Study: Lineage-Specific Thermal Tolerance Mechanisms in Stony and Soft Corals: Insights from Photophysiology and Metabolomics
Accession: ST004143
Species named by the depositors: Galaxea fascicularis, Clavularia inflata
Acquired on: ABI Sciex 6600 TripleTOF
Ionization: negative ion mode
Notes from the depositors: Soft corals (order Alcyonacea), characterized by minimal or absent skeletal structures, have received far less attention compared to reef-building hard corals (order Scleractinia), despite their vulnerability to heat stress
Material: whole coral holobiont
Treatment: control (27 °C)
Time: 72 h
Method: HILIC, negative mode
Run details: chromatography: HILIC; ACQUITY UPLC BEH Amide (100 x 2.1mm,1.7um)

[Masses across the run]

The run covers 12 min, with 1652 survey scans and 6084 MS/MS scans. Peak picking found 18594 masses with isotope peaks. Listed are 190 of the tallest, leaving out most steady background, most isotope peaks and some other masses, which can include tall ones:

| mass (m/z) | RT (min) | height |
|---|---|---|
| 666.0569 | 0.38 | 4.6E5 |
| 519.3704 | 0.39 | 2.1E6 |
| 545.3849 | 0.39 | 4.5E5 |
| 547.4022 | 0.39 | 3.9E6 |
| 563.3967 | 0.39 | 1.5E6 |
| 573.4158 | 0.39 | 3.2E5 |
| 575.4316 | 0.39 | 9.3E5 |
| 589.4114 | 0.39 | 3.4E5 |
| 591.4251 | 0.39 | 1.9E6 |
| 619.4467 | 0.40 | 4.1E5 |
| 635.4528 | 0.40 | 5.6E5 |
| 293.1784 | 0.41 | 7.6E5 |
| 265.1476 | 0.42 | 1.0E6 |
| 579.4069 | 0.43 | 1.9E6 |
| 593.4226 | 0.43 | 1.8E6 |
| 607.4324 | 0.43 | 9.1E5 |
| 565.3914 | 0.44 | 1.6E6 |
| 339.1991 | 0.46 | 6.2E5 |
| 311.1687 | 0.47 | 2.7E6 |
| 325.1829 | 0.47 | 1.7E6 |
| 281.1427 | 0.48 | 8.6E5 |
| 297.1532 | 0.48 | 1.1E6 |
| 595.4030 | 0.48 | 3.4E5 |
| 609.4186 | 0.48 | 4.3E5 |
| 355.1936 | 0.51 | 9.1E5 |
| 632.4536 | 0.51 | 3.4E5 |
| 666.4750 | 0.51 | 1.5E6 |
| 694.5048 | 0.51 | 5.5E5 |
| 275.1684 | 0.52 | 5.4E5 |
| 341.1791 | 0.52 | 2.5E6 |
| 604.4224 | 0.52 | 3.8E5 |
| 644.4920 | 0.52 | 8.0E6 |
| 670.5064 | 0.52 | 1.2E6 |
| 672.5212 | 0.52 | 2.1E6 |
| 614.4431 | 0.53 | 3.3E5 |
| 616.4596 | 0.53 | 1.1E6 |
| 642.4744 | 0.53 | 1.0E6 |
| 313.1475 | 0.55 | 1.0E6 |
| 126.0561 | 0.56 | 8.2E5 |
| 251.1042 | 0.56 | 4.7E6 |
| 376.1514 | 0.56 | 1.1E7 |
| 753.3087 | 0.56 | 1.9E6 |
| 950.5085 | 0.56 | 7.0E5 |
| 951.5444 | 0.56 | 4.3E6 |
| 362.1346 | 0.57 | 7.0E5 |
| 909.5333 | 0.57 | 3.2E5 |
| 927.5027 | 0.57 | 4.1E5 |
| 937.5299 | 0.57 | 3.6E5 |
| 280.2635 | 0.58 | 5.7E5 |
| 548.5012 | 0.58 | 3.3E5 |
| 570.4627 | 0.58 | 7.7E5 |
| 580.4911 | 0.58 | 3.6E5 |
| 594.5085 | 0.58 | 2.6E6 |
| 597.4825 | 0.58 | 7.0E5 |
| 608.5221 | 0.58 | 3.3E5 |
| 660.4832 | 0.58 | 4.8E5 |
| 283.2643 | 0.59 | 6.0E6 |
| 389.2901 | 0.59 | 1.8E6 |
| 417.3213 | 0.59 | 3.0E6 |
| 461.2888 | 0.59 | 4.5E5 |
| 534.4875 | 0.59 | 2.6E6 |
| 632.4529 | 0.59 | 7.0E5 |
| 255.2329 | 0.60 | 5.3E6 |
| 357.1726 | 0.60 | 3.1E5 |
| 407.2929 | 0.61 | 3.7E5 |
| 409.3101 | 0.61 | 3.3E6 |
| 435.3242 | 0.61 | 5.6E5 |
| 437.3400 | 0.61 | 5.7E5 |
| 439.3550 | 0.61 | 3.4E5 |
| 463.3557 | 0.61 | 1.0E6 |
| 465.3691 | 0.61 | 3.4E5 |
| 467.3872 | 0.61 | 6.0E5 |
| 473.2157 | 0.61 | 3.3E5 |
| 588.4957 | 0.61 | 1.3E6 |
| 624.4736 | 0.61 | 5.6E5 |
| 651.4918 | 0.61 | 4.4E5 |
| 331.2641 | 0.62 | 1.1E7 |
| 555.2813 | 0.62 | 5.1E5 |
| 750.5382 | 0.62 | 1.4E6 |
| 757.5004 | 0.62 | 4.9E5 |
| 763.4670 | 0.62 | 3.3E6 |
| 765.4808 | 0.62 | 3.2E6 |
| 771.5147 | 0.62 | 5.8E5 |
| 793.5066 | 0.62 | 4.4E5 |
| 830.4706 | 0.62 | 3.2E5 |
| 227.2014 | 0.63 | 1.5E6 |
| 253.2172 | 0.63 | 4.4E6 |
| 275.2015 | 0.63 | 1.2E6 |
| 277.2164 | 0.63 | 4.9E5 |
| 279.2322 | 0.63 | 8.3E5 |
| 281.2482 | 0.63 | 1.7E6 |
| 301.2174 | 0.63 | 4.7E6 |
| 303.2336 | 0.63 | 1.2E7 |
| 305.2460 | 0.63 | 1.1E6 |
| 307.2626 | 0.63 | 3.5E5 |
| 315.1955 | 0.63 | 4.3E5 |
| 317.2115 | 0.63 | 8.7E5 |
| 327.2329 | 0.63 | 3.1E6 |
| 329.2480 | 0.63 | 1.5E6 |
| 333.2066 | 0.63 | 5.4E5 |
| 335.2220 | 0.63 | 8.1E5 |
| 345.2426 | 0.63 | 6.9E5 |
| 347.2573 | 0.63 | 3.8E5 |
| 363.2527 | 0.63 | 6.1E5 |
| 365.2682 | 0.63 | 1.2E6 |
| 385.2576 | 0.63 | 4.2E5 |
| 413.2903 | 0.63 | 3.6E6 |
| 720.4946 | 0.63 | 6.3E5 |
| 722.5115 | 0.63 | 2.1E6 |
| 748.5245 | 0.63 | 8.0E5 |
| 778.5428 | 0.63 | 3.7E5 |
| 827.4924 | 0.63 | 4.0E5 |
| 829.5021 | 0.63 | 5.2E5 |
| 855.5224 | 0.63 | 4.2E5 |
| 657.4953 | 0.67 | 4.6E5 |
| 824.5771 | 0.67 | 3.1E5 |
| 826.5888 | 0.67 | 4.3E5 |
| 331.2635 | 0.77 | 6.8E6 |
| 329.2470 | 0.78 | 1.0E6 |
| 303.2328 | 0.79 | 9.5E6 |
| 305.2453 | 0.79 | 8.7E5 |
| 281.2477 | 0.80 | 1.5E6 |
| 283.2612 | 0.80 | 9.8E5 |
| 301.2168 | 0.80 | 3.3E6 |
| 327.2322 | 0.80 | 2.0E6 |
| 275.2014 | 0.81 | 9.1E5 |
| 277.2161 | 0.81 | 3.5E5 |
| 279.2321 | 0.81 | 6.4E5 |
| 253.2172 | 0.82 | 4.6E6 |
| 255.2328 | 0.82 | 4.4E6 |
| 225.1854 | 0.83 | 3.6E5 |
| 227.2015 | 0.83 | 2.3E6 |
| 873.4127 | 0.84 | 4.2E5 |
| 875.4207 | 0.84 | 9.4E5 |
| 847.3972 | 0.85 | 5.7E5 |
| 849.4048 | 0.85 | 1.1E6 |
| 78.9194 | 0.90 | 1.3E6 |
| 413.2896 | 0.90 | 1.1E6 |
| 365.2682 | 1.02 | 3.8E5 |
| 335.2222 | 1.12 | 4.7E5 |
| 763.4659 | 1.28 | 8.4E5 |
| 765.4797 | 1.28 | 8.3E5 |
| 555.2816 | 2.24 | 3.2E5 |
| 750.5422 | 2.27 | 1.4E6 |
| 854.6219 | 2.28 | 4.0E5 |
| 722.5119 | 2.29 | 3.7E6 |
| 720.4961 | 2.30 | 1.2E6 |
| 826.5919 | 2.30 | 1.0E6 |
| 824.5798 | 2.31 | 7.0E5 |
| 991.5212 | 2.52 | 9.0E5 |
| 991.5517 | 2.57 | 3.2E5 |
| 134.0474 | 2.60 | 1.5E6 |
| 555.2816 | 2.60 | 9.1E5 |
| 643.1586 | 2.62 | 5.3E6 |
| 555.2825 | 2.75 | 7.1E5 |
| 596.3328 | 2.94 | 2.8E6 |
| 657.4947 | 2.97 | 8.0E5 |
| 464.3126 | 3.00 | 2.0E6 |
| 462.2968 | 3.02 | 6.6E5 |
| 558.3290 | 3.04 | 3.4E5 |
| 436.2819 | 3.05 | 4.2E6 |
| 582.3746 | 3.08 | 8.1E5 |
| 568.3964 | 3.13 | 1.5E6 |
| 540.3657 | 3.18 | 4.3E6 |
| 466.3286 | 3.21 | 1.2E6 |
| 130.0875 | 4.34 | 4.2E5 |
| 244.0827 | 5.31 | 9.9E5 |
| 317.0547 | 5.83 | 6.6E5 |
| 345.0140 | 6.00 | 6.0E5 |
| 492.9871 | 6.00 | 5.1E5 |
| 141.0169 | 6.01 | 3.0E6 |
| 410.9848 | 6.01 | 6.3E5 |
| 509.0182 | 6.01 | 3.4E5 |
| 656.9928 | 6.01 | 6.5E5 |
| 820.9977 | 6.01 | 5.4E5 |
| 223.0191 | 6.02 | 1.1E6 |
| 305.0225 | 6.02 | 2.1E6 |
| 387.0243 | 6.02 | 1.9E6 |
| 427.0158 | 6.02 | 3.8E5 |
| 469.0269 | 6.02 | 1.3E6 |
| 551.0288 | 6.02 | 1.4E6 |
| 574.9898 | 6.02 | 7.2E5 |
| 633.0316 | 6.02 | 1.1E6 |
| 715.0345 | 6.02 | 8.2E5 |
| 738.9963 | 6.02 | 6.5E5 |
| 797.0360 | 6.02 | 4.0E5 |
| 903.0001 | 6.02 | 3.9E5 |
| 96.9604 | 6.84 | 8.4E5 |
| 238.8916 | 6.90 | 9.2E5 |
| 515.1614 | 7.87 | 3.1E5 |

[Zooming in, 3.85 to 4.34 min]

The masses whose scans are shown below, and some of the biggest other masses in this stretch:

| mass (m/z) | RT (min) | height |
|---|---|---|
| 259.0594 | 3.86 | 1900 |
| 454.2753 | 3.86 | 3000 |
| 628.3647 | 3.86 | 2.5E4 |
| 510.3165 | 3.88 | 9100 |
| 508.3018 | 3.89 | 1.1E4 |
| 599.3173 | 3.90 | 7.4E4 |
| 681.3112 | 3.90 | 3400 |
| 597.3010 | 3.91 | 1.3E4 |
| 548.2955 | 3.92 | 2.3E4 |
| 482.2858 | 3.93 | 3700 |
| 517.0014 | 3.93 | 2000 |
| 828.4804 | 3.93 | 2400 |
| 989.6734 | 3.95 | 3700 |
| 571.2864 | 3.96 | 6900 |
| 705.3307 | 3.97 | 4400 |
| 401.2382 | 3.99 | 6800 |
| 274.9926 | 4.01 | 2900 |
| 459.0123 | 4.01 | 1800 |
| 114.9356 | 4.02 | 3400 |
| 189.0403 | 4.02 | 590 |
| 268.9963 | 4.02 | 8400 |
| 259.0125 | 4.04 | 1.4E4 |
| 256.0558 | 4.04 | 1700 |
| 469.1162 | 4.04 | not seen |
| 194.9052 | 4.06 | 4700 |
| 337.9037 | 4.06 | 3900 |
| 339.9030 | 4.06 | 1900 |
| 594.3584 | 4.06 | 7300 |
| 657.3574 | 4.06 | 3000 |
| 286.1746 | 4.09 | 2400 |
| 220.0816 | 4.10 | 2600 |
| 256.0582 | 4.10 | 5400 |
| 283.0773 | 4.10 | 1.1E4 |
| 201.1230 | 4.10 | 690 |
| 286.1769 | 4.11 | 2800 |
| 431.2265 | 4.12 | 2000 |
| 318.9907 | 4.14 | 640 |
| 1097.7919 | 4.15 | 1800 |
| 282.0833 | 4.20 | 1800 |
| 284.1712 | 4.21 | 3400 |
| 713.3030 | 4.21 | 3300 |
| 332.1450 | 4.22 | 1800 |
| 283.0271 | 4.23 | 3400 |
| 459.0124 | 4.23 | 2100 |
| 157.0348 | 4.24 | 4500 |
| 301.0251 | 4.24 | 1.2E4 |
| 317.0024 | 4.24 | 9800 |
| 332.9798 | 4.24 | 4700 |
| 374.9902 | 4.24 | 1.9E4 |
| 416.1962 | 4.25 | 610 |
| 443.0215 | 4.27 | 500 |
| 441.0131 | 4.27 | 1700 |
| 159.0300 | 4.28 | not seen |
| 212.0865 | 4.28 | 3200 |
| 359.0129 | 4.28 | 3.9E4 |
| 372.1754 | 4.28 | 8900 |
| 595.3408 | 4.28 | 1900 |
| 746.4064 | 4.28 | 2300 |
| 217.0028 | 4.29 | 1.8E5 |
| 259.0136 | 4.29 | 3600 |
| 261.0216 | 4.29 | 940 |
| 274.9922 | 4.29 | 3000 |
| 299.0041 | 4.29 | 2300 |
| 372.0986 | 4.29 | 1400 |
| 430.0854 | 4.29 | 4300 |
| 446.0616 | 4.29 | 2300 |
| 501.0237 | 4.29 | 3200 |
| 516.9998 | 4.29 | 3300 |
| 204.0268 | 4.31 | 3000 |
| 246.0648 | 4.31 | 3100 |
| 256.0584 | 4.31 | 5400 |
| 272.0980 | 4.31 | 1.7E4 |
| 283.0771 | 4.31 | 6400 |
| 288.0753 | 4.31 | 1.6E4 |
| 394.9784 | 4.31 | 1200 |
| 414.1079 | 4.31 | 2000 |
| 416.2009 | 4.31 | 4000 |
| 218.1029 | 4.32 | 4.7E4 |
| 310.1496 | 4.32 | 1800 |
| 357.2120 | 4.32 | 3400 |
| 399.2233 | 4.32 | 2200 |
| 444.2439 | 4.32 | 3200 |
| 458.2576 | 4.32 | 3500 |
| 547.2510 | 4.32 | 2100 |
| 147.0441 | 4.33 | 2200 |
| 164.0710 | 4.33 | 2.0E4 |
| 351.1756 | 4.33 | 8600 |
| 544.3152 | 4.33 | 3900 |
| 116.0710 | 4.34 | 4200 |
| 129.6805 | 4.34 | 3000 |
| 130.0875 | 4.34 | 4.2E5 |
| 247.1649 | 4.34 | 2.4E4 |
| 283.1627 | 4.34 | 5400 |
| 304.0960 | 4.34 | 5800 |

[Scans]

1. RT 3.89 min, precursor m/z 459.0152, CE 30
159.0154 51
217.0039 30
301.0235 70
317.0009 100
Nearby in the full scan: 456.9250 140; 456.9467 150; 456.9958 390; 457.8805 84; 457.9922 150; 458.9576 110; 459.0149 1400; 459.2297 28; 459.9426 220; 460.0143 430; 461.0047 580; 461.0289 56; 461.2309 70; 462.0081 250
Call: Likely inorganic or metal-containing ion. A better scan would help confirm this.

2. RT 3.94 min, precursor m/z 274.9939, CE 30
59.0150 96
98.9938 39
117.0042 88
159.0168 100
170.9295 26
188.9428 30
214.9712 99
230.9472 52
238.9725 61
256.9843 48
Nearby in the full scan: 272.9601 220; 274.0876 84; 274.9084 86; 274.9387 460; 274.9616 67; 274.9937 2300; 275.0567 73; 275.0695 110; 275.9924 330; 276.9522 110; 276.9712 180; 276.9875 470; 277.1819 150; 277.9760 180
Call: Precursor loses H2O to 256.9843, 2 H2O to 238.9725. Low-mass fragments fit 59.0150 C2H3O2-.

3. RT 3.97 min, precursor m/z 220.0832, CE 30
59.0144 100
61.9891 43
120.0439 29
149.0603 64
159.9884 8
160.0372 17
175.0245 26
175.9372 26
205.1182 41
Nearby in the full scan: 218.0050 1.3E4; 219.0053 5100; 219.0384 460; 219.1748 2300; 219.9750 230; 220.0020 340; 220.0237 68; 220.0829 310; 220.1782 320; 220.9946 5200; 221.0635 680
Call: The ion is C8H14NO6-. A better scan would help confirm this. The spectrum may be mixed.
Assigned peaks: m/z 175.0245 C6H7O6- (C2H7N lost); m/z 59.0144 C2H3O2-

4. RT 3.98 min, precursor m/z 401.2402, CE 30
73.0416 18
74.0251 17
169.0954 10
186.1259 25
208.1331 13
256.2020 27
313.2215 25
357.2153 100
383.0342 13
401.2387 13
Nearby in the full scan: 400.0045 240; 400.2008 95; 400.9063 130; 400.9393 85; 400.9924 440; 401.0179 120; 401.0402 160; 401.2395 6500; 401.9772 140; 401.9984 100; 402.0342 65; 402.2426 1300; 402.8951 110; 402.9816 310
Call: Likely formula C18H34N4O6 ([M-H]-, ion C18H33N4O6-).
Assigned peaks: m/z 401.2387 C18H33N4O6- precursor; m/z 357.2153 C16H29N4O5- (C2H4O lost); m/z 256.2020 C13H26N3O2-; m/z 208.1331 C12H18NO2-; m/z 74.0251 C2H4NO2-; m/z 73.0416 C2H5N2O-

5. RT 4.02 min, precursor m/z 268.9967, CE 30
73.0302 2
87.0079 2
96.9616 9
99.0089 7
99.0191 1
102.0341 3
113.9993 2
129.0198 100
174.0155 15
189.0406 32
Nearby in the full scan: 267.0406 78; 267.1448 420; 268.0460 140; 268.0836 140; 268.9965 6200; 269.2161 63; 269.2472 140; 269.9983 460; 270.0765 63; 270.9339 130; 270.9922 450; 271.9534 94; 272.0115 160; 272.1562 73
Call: Likely formula C7H10O9S ([M-H]-, ion C7H9O9S-).
Assigned peaks: m/z 189.0406 C7H9O6- (SO3 lost); m/z 129.0198 C5H5O4-; m/z 99.0089 C4H3O3-
Chance of each structure for C7H10O9S [M-H]-: COC1=C(OS(=O)(=O)O)C(=O)OC1C(O)CO (in silico): 0.13; COC1=C(OS(=O)(=O)O)C(C(O)CO)OC1=O (in silico): 0.08; not listed: 0.79

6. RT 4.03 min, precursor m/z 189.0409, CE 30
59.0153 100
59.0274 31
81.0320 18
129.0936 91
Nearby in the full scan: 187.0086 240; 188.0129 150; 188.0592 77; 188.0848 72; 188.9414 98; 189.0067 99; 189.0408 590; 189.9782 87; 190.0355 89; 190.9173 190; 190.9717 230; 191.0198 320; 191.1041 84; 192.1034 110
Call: Elutes with scan 5, which has this ion among its fragments, so it may be a piece broken off in the ion source. Going by this scan only: The ion is C7H9O6-. A better scan would help confirm this. Some main peaks are unassigned, so the spectrum may be mixed.

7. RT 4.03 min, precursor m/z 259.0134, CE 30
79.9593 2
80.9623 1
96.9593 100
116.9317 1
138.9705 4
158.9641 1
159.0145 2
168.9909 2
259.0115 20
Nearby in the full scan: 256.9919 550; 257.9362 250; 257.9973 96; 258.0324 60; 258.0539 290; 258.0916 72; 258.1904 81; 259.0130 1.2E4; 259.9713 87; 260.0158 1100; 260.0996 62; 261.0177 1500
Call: Likely formula C6H12O9S ([M-H]-, ion C6H11O9S-).
Assigned peaks: m/z 259.0115 C6H11O9S- precursor; m/z 96.9593 HO4S-
Chance of each structure for C6H12O9S [M-H]-: galactose 6-sulfate, O=S(=O)(O)OCC1OC(O)C(O)C(O)C1O: 0.43; glucose 6-sulfate, O=CC(O)C(O)C(O)C(O)COS(=O)(=O)O: 0.13; 4-(Hydrogen sulfate)-galactopyranose, O=S(=O)(O)OC1C(CO)OC(O)C(O)C1O: 0.07; 3-O-sulfo-galactopyranose, O=S(=O)(O)OC1C(O)C(O)OC(CO)C1O: 0.05; O=S(=O)(O)OCC1OC(O)(CO)C(O)C1O: 0.05; not listed: 0.27

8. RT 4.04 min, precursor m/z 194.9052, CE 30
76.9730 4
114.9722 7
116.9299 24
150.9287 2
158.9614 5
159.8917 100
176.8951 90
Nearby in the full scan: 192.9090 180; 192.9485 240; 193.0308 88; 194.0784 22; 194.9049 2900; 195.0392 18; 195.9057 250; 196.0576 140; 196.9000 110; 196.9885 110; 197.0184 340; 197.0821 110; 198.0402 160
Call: Likely inorganic or metal-containing ion.

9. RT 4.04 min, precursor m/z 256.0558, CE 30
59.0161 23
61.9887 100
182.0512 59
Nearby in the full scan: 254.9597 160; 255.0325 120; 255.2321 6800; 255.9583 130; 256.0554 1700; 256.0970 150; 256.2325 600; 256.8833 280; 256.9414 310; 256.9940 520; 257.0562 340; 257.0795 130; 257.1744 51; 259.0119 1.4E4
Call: Best ion formula, uncertain: C9H10N3O6-.

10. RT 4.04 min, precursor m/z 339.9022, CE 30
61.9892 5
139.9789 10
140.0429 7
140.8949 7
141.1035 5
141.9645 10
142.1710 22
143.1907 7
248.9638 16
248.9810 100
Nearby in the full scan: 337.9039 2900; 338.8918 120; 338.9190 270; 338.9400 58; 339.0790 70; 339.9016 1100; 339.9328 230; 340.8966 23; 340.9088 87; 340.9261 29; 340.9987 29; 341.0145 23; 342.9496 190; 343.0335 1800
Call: Likely inorganic or metal-containing ion. A better scan would help confirm this.

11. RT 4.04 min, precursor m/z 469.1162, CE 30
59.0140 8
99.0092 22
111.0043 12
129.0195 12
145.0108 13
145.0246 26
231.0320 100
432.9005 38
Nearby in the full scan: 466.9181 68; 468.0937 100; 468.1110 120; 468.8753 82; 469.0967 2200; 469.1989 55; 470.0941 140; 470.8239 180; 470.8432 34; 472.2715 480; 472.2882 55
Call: Best ion formula, uncertain: C24H22ClN2O6-.
Assigned peaks: m/z 231.0320 C12H8ClN2O-; m/z 145.0246 C4H5N2O4-; m/z 129.0195 C5H5O4-; m/z 99.0092 C4H3O3-; m/z 59.0140 C2H3O2-

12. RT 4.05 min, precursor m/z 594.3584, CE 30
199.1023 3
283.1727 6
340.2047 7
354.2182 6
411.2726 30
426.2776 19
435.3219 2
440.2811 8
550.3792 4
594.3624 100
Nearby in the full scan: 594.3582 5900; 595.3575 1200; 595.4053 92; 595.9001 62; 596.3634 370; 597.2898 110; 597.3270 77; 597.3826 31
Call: Tentative formulas, best first: C31H52N3O6S-, score 0.09.

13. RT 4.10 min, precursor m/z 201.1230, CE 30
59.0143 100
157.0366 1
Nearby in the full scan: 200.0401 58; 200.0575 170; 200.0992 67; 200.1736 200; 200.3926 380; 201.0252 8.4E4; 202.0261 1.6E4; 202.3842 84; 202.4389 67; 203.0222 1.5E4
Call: Best ion formula, uncertain: C9H17N2O3-. A better scan would help confirm this. The spectrum may be mixed.
Assigned peaks: m/z 59.0143 C2H3O2-

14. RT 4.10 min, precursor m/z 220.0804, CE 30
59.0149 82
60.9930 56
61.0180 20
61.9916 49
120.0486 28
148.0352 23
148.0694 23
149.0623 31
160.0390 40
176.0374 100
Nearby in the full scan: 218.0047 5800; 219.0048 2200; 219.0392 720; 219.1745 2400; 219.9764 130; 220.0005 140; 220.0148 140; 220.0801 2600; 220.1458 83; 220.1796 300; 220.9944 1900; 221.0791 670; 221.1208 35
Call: The ion is C8H14NO6-. A better scan would help confirm this.

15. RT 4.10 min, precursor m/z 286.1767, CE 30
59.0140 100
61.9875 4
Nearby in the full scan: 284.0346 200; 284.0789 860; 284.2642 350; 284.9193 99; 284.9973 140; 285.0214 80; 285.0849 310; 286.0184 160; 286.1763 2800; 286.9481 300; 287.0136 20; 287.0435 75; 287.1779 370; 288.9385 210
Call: Likely formula C13H25N3O4 ([M-H]-, ion C13H24N3O4-).
Assigned peaks: m/z 59.0140 C2H3O2-

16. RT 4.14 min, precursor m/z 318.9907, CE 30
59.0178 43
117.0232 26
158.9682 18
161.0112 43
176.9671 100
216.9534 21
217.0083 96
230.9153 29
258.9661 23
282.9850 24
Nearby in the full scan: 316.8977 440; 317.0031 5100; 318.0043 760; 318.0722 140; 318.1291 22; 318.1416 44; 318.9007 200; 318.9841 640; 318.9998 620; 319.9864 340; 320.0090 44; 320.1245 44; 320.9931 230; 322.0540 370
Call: Likely inorganic or metal-containing ion. A better scan would help confirm this.

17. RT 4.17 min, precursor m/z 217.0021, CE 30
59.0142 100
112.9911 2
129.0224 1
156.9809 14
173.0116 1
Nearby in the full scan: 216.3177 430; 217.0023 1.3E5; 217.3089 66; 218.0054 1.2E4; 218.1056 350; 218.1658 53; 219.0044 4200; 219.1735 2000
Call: Precursor loses C2H4O2 to 156.9809. Low-mass fragments fit 59.0142 C2H3O2-. Tentative formulas, best first: C7H6ClN2O4-, score 0.08.

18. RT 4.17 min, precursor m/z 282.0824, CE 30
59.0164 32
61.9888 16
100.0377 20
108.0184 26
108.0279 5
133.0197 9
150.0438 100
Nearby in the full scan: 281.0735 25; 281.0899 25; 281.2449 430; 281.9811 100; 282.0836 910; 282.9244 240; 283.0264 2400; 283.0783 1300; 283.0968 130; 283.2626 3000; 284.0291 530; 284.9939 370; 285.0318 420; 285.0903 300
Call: The ion is C10H12N5O5-.
Assigned peaks: m/z 150.0438 C7H6N2O2-•

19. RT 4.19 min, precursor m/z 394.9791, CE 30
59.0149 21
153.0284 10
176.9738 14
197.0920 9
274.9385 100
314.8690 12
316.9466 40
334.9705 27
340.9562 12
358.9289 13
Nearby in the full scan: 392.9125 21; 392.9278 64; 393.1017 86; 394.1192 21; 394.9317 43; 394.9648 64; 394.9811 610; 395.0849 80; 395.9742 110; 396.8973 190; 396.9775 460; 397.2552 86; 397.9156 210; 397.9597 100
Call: Likely inorganic or metal-containing ion.

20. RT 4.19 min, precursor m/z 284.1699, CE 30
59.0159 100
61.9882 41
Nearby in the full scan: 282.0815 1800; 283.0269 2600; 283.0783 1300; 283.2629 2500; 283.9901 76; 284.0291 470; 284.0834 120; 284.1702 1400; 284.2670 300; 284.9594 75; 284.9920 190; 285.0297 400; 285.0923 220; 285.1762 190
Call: Best ion formula, uncertain: C14H23N2O4-. The selected precursor is its M+1 isotope peak.

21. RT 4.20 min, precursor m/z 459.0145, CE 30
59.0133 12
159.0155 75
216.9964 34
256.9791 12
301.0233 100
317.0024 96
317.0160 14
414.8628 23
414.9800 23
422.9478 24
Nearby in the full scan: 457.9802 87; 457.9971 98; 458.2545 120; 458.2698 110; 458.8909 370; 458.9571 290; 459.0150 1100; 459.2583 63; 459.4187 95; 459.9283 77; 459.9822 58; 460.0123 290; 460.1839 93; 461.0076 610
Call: Likely inorganic or metal-containing ion. A better scan would help confirm this.

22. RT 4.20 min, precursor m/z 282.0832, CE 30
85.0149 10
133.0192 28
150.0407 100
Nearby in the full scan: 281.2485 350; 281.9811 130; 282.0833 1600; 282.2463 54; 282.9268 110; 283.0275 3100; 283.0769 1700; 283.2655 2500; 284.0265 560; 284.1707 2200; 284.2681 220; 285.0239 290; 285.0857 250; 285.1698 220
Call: Tentatively Guanosine, Nc1nc2c(ncn2C2OC(CO)C(O)C2O)c(=O)[nH]1 or a related isomer (C10H13N5O5, [M-H]-).
Assigned peaks: m/z 150.0407 C4H8NO5-
Chance of each structure for C10H13N5O5 [M-H]-: Guanosine, Nc1nc2c(ncn2C2OC(CO)C(O)C2O)c(=O)[nH]1: 0.48; Crotonoside, Nc1nc(O)nc2c1ncn2C1OC(CO)C(O)C1O: 0.06; Nc1c2ncn(C3OC(CO)C(O)C3O)c2nc[n+]1[O-]: 0.03; 7-beta-Ribofuranosylguanine, Nc1nc2ncn(C3OC(CO)C(O)C3O)c2c(=O)[nH]1: 0.03; not listed: 0.40

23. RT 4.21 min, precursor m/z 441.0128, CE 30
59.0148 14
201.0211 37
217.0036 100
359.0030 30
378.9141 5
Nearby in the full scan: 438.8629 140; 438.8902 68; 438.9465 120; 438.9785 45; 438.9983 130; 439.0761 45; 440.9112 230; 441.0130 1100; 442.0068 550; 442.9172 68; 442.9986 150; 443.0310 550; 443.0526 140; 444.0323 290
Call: Low-mass fragments fit 59.0148 C2H3O2-. Tentative formulas, best first: C17H13O12S-, score 0.60. Top candidate: [M-H]- of C17H14O12S.

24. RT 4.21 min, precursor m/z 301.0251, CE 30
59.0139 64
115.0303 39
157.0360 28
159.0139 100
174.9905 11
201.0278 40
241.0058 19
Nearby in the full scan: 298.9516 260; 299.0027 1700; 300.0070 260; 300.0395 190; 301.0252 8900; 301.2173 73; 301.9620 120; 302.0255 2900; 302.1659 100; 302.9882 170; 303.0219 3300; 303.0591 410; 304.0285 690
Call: Precursor loses C2H4O2 to 241.0058. Low-mass fragments fit 59.0139 C2H3O2-.

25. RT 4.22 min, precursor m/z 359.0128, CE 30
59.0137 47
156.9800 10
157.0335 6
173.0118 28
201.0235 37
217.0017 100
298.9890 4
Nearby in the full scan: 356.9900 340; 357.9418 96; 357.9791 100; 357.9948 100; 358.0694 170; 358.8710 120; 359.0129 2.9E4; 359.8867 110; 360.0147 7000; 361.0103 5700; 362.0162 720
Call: Low-mass fragments fit 59.0137 C2H3O2-. Tentative formulas, best first: C10H15O10S2-, score 0.23.

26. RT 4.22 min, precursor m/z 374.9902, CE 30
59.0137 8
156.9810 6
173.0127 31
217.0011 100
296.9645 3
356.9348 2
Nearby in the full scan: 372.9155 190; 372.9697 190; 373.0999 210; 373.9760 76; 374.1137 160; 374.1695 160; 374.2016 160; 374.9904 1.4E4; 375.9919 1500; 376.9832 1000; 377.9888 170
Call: Low-mass fragments fit 59.0137 C2H3O2-. Tentative formulas, best first: C10H9N4O8P2-, score 0.11.

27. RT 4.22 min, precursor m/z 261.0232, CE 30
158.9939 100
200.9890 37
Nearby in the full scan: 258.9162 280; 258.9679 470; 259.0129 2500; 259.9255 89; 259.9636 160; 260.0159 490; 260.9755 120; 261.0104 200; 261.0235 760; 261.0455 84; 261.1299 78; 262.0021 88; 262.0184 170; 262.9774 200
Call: Best ion formula, uncertain: C7H8F3O7-. Another ion of the same compound would help confirm this.

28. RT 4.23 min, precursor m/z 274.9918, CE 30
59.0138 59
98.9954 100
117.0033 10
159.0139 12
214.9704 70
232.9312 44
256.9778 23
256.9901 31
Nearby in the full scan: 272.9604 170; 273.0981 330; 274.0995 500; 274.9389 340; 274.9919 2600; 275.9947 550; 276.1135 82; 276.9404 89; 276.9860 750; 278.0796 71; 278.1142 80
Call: Likely inorganic or metal-containing ion. A better scan would help confirm this.

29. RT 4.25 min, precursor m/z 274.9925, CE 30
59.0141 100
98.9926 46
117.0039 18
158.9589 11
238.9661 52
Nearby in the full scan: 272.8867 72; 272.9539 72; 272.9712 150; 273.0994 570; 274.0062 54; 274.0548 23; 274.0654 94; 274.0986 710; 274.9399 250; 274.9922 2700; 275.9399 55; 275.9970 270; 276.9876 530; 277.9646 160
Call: Likely inorganic or metal-containing ion. A better scan would help confirm this.

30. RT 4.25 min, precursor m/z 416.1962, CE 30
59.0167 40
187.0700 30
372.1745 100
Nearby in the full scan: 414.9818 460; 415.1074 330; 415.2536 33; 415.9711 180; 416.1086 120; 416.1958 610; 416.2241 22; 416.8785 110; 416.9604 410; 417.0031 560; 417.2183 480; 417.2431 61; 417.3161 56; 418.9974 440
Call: Best ion formula, uncertain: C25H26N3O3-.

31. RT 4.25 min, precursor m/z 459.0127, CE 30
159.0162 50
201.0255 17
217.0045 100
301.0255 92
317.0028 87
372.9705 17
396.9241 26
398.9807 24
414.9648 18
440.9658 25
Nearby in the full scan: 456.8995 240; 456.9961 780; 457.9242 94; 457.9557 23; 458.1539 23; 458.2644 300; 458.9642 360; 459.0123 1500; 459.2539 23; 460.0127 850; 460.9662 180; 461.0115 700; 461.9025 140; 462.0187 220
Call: Likely inorganic or metal-containing ion. A better scan would help confirm this.

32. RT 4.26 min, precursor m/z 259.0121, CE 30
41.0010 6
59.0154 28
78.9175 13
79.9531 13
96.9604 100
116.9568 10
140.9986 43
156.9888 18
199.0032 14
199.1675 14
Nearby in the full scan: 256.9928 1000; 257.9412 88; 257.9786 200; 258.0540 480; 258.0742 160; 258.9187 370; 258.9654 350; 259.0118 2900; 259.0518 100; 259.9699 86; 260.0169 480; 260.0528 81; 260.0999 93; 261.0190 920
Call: Best ion formula, uncertain: C6H11O9S-. Some main peaks are unassigned, so the spectrum may be mixed.

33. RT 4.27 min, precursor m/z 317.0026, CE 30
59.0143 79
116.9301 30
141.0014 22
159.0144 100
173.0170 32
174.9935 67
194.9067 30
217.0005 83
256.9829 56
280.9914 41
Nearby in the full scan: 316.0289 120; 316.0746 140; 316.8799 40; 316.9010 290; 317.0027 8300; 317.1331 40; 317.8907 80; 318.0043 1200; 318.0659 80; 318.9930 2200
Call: Precursor loses C2H4O2 to 256.9829. Low-mass fragments fit 59.0143 C2H3O2-.

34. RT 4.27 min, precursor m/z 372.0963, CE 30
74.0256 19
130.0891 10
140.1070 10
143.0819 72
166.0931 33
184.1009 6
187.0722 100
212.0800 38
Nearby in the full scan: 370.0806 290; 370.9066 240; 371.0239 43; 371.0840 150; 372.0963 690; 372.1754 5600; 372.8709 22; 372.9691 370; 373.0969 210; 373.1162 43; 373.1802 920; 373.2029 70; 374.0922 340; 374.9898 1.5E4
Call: Low-mass fragments fit 143.0819 C6H11N2O2-, 74.0256 C2H4NO2-. The spectrum may be mixed.

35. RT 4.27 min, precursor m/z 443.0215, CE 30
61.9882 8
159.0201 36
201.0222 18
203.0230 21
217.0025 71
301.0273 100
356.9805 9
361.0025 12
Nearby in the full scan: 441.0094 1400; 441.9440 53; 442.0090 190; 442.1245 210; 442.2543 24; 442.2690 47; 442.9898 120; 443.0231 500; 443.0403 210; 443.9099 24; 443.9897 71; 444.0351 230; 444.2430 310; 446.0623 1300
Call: Tentative formulas, best first: C16H15N2O9S2-, score 0.39.

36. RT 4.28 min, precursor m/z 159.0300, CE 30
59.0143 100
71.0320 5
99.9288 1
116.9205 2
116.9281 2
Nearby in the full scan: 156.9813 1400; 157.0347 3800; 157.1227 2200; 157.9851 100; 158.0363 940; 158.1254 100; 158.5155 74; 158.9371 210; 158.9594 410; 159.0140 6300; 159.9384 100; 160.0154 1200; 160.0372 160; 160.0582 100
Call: Likely formula C6H8O5 ([M-H]-, ion C6H7O5-).
Assigned peaks: m/z 59.0143 C2H3O2-
Chance of each structure for C6H8O5 [M-H]-: 2-oxoadipate, O=C(O)CCCC(=O)C(=O)O: 0.15; (3-hydroxy-5-oxooxolan-2-yl) acetate, CC(=O)OC1OC(=O)CC1O: 0.05; not listed: 0.80

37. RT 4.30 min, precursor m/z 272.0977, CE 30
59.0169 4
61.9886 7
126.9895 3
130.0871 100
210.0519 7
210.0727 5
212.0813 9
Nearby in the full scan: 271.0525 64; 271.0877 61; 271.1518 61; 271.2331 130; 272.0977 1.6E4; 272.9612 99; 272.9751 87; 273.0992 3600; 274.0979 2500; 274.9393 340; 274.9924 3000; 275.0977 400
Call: Tentative formulas, best first: C8H18NO9-, score 0.25.

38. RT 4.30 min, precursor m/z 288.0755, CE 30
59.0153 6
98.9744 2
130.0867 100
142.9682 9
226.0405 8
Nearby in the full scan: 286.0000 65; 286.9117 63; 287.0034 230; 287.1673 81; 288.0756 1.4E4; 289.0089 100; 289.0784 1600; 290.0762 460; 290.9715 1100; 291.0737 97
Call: Tentative formulas, best first: C8H18NO8S-, score 0.58; C8H20NO6P2-, score 0.35. Top candidate: [M+HCOO]- of C7H17NO6S. Assuming C8H18NO8S-: fragments: 226.0405 C6H12NO6S-, 130.0867 C6H12NO2-.

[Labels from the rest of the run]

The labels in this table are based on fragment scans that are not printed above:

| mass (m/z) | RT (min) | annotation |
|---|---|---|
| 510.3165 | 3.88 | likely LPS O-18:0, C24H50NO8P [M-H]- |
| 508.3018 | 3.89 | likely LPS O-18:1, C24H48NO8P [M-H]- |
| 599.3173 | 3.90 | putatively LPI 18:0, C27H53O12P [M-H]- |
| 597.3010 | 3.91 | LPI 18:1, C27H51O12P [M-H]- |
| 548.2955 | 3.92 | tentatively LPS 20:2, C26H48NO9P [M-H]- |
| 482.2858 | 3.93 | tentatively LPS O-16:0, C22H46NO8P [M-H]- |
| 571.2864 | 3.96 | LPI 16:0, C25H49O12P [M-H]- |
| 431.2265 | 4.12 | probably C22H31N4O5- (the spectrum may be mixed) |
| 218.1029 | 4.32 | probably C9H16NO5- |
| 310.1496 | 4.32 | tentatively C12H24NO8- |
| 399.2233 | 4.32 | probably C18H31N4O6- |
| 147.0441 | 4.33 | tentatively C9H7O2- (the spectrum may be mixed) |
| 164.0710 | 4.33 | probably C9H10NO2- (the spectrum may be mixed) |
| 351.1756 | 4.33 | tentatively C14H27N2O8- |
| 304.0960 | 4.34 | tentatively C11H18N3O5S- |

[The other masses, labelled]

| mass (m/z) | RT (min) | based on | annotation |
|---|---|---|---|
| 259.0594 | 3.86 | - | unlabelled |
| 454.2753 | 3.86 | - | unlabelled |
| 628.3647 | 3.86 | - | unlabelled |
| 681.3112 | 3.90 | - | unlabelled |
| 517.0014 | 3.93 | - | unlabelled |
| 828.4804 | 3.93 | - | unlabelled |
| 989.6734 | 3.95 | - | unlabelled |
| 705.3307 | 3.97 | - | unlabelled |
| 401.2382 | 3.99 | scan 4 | probably C18H34N4O6 [M-H]- |
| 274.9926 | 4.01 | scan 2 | unlabelled |
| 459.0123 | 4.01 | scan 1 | probably an inorganic or metal-containing ion |
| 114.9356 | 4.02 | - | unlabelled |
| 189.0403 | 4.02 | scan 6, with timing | C7H9O6-, probably an in-source fragment of the molecule that gives 268.9963 (C7H10O9S) |
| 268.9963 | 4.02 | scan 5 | probably C7H10O9S [M-H]- |
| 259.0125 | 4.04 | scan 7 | probably C6H12O9S [M-H]- |
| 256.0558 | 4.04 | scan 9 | tentatively C9H10N3O6- |
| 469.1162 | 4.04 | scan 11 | tentatively C24H22ClN2O6- (not in the survey scan, so doubtful) |
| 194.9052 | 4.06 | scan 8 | probably an inorganic or metal-containing ion |
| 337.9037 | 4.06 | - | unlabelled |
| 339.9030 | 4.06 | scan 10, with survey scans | probably an isotope peak of 337.9037 |
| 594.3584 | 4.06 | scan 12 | unlabelled |
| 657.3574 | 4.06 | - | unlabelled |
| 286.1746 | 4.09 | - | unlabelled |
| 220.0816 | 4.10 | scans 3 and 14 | probably C8H14NO6- (the spectrum may be mixed), which with 256.0582 and 283.0773 fits [M-H]- of C8H15NO6 |
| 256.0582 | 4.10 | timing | probably [M+Cl]- of the molecule that gives 220.0816 (C8H15NO6) |
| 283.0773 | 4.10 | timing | probably [M+NO3]- of the molecule that gives 220.0816 (C8H15NO6) |
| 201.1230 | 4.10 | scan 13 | tentatively C9H17N2O3- (the spectrum may be mixed) |
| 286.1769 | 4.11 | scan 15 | probably C13H25N3O4 [M-H]- |
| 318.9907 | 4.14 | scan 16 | probably an inorganic or metal-containing ion |
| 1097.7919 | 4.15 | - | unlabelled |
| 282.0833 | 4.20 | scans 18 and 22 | tentatively Guanosine or an isomer, C10H13N5O5 [M-H]- |
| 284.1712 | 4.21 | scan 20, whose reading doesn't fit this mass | unlabelled |
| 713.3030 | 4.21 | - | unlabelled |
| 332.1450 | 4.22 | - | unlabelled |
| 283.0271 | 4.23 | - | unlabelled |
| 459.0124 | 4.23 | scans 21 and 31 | probably an inorganic or metal-containing ion |
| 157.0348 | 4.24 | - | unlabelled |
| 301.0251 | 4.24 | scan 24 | unlabelled |
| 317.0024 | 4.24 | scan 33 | unlabelled |
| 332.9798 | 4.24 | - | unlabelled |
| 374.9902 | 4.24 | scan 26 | unlabelled |
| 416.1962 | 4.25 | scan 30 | tentatively C25H26N3O3- |
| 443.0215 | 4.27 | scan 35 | unlabelled |
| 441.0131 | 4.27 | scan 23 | unlabelled |
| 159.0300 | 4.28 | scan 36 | probably C6H8O5 [M-H]- (not in the survey scan, so doubtful) |
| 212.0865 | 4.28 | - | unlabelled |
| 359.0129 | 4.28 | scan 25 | unlabelled |
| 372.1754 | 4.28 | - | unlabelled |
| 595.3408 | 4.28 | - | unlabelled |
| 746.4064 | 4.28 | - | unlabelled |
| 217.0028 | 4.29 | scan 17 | unlabelled |
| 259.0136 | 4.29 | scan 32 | tentatively C6H11O9S- (the spectrum may be mixed) |
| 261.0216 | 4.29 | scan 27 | tentatively C7H8F3O7- |
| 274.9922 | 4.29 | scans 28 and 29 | probably an inorganic or metal-containing ion |
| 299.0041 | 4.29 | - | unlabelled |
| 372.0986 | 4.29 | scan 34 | unlabelled |
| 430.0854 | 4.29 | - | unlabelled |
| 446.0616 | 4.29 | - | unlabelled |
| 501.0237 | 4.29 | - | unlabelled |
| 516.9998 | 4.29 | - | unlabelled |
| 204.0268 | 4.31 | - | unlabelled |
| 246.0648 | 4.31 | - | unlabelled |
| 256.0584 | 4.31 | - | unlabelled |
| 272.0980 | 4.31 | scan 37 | unlabelled |
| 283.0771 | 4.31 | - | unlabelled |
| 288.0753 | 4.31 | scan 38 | unlabelled |
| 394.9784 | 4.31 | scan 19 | probably an inorganic or metal-containing ion |
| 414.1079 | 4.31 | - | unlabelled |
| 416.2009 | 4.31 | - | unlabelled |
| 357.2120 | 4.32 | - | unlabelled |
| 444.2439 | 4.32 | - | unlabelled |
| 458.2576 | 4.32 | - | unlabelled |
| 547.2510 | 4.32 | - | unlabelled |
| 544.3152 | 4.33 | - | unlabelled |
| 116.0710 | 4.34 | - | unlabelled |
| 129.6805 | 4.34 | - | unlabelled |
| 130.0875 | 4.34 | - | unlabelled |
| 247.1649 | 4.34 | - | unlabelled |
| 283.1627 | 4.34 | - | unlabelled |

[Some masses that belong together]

- At 4.02 min, 2 masses probably come from one molecule, C7H10O9S: 268.9963 [M-H]- and 189.0403 fragment.
- At 4.10 min, 3 masses probably come from one molecule, C8H15NO6: 220.0816 [M-H]-, 256.0582 [M+Cl]- and 283.0773 [M+NO3]-.